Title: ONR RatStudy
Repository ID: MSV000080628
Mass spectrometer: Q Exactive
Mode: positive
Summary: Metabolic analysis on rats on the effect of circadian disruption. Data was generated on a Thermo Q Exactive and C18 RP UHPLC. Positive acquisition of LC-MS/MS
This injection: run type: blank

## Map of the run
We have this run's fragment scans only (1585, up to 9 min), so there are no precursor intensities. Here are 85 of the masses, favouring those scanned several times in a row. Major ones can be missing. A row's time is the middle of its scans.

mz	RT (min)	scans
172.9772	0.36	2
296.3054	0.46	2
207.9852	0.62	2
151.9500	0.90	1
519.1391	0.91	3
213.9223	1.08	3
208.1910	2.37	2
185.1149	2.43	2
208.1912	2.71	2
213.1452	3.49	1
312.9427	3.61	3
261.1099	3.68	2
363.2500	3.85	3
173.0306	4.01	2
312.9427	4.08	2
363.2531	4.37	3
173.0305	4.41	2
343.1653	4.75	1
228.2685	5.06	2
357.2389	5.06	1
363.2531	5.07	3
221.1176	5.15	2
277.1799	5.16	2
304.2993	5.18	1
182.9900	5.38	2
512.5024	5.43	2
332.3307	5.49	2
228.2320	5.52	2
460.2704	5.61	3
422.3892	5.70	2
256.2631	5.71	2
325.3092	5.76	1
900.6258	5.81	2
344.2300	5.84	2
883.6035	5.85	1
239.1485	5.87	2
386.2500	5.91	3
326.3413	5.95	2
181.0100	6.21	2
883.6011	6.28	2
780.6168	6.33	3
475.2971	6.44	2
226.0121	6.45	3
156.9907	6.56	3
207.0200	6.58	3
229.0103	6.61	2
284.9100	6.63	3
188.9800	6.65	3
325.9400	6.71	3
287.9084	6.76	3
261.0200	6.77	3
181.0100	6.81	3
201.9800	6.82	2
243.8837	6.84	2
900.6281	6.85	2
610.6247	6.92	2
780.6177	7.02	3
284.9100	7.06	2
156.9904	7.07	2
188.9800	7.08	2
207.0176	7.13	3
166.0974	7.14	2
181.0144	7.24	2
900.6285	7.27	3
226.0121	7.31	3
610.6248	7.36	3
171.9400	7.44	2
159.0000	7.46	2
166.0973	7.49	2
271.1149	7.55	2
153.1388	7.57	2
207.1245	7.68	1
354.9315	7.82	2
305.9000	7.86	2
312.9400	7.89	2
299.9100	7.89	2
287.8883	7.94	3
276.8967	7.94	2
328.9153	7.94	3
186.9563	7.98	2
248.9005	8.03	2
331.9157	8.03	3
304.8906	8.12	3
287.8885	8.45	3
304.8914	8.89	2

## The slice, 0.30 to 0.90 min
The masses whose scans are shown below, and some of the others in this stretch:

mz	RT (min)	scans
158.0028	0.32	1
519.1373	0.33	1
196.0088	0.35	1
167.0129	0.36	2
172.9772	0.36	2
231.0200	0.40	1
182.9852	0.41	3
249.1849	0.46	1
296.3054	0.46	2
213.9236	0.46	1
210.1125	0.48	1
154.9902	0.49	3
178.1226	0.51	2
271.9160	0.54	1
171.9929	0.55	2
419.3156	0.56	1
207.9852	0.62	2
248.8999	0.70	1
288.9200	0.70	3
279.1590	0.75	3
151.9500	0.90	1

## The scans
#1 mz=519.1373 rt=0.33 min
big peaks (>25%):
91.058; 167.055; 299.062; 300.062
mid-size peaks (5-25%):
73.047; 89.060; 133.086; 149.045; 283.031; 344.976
Reads as siloxane background ion. (p = 0.95)

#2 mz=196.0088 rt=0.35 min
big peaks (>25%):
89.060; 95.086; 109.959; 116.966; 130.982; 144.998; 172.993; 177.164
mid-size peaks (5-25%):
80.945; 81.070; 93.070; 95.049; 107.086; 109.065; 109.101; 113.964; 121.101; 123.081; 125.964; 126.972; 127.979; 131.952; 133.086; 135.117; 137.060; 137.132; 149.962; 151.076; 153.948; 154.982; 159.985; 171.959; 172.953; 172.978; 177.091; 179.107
Reads as inorganic or metal-containing ion. A better scan would help confirm this. (p = 0.78)

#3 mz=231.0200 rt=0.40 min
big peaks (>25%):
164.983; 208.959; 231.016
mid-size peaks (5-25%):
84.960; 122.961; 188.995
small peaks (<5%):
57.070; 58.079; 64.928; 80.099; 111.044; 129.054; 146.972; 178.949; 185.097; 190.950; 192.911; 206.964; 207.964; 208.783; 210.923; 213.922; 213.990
Reads as inorganic or metal-containing ion. (p = 0.80)

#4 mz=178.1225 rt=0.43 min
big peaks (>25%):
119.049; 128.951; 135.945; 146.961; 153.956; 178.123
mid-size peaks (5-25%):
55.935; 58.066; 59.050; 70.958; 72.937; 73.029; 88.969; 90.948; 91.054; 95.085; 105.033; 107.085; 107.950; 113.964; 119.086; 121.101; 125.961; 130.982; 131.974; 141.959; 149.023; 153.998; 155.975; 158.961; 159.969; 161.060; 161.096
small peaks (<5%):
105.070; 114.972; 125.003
Composition C11H16NO+; not identified further. A better scan would help confirm this. Some main peaks are unassigned, so the spectrum may be mixed.

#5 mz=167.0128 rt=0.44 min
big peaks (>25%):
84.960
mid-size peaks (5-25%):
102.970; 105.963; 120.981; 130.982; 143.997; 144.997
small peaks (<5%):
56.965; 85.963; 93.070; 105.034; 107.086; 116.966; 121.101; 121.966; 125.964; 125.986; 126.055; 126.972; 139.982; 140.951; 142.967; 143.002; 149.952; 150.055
Reads as inorganic or metal-containing ion. (p = 0.80)

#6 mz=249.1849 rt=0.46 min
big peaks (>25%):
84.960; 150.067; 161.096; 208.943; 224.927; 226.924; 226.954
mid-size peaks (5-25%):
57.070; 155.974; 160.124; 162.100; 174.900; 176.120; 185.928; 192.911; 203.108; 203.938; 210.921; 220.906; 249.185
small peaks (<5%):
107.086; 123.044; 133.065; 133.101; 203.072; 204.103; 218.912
Likely formula C16H24O2 ([M+H]+, ion C16H25O2+). Some main peaks are unassigned, so the spectrum may be mixed.

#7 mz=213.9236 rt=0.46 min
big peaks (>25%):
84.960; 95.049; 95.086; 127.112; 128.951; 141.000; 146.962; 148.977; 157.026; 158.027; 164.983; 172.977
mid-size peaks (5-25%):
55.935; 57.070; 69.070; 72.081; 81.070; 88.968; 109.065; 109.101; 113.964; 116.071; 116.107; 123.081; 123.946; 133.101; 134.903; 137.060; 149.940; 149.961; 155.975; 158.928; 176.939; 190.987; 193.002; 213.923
Reads as inorganic or metal-containing ion. A better scan would help confirm this. (p = 0.78)

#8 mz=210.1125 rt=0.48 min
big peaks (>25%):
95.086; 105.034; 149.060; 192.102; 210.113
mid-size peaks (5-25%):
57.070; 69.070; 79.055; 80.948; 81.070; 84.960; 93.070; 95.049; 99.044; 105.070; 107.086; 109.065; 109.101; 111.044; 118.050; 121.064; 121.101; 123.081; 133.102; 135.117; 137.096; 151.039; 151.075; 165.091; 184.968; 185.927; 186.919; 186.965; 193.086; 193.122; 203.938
Tentatively N,N-bis(2-hydroxyethyl)benzamide, O=C(c1ccccc1)N(CCO)CCO or a related isomer (C11H15NO3, [M+H]+). (p = 0.50). Class: Benzene and substituted derivatives.
Ranked candidates for C11H15NO3 [M+H]+:
N,N-bis(2-hydroxyethyl)benzamide, O=C(c1ccccc1)N(CCO)CCO 35%
none of these 65%
Peak formulas, by exact mass:
210.113 precursor
193.086 C11H13O3+ (NH3 lost)
192.102 C11H14NO2+ (H2O lost)
165.091 C10H13O2+ (CH3NO lost)
151.075 C9H11O2+ (C2H5NO lost)
151.039 C8H7O3+ (C3H9N lost)
149.060 C9H9O2+ (C2H7NO lost)
137.096 C9H13O+ (C2H3NO2 lost)
135.117 C10H15+ (CHNO3 lost)
133.102 C10H13+ (CH3NO3 lost)
123.081 C8H11O+ (C3H5NO2 lost)
121.101 C9H13+ (C2H3NO3 lost)
121.064 C8H9O+ (C3H7NO2 lost)
118.050 C4H8NO3+ (C7H8 lost)
111.044 C6H7O2+ (C5H9NO lost)
109.101 C8H13+
109.065 C7H9O+
107.086 C8H11+
105.070 C8H9+
105.034 C7H5O+
99.044 C5H7O2+
95.086 C7H11+
95.049 C6H7O+
93.070 C7H9+
81.070 C6H9+
79.055 C6H7+
69.070 C5H9+
57.070 C4H9+

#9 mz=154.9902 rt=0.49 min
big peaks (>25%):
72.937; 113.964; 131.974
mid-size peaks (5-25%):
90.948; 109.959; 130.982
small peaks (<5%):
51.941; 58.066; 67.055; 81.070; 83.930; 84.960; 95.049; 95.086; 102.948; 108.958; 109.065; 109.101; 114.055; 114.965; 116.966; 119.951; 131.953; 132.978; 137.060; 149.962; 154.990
Reads as inorganic or metal-containing ion. (p = 0.80)

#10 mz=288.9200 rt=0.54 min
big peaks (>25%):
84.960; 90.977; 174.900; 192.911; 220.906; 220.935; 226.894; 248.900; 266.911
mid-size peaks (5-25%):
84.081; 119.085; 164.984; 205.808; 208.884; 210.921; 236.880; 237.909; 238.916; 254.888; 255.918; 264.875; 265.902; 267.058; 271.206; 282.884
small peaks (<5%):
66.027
Reads as inorganic or metal-containing ion. (p = 0.80)

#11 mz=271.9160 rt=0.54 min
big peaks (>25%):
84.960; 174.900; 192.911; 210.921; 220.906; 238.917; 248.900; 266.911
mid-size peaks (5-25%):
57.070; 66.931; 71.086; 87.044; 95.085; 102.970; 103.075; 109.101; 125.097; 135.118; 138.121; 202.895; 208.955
Reads as inorganic or metal-containing ion. (p = 0.80)

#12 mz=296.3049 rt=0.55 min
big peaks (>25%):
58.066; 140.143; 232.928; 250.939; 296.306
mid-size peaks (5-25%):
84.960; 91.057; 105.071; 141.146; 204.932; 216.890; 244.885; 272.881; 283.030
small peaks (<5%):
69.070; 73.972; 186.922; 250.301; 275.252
Fragments with one fitting formula: 140.143 C9H18N+, 69.070 C5H9+, 58.066 C3H8N+. No confident formula. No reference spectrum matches.

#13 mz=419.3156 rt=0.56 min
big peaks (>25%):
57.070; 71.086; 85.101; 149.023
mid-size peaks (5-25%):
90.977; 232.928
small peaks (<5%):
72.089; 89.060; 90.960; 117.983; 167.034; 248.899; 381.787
Likely formula C26H42O4 ([M+H]+, ion C26H43O4+). (p = 0.97). Class: Benzene and substituted derivatives.
Peak formulas, by exact mass:
167.034 C8H7O4+
149.023 C8H5O3+
85.101 C6H13+
71.086 C5H11+
57.070 C4H9+

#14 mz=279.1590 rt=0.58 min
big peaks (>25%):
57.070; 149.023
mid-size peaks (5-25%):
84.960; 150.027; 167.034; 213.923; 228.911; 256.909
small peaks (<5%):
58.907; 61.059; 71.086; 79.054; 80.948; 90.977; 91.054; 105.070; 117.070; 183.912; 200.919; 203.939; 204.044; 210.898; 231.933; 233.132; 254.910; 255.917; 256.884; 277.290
Likely formula C16H22O4 ([M+H]+, ion C16H23O4+). A better scan would help confirm this. (p = 0.73).
Ranked candidates for C16H22O4 [M+H]+:
Octyl hydrogen phthalate, CCCCCCCCOC(=O)c1ccccc1C(=O)O 8%
Diisobutyl phthalate, CC(C)COC(=O)c1ccccc1C(=O)OCC(C)C 6%
Dibutyl phthalate, CCCCOC(=O)c1ccccc1C(=O)OCCCC 4%
none of these 82%
Peak formulas, by exact mass:
167.034 C8H7O4+
149.023 C8H5O3+
57.070 C4H9+

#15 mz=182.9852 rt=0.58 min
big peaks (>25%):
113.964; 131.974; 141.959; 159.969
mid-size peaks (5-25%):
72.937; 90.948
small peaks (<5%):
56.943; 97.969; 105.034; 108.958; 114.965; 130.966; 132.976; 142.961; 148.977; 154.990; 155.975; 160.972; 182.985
Reads as inorganic or metal-containing ion. (p = 0.80)

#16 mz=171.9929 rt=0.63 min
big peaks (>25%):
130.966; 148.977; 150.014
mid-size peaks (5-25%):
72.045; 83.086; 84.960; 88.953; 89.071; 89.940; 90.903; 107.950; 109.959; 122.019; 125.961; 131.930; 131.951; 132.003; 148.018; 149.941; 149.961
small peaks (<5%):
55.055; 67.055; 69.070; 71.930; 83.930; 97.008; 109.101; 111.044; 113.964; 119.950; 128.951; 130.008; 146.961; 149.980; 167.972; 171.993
Reads as inorganic or metal-containing ion. A better scan would help confirm this. (p = 0.78)

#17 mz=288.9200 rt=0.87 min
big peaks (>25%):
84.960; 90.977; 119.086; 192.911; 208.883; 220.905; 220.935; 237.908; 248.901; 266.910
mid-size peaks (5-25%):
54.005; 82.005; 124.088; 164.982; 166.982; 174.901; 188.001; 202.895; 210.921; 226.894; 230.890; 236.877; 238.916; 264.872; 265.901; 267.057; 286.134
Reads as inorganic or metal-containing ion. (p = 0.80)

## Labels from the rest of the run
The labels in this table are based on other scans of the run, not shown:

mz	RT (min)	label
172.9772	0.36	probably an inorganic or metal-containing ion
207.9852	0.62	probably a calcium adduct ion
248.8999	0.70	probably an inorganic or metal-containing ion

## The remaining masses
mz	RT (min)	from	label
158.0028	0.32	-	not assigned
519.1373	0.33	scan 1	probably a siloxane background ion
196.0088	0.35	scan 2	probably an inorganic or metal-containing ion
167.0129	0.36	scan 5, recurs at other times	probably an inorganic or metal-containing ion (perhaps background, or a peak's tail)
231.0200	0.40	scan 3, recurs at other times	probably an inorganic or metal-containing ion (perhaps background, or a peak's tail)
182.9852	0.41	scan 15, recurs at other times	probably an inorganic or metal-containing ion (perhaps background, or a peak's tail)
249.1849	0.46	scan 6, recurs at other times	probably C16H24O2 [M+H]+ (the spectrum may be mixed) (perhaps background, or a peak's tail)
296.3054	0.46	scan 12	not assigned
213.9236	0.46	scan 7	probably an inorganic or metal-containing ion
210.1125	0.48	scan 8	tentatively N,N-bis(2-hydroxyethyl)benzamide or an isomer, C11H15NO3 [M+H]+, usually a lab contaminant
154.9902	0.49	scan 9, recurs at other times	probably an inorganic or metal-containing ion (perhaps background, or a peak's tail)
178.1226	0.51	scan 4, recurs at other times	probably C11H16NO+ (the spectrum may be mixed) (perhaps background, or a peak's tail)
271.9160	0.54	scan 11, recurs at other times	probably an inorganic or metal-containing ion (perhaps background, or a peak's tail)
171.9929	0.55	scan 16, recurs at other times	probably an inorganic or metal-containing ion (perhaps background, or a peak's tail)
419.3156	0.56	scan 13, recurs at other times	probably C26H42O4 [M+H]+ (perhaps background, or a peak's tail)
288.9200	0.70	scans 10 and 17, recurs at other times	probably an inorganic or metal-containing ion (perhaps background, or a peak's tail)
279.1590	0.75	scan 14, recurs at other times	probably C16H22O4 [M+H]+ (perhaps background, or a peak's tail)
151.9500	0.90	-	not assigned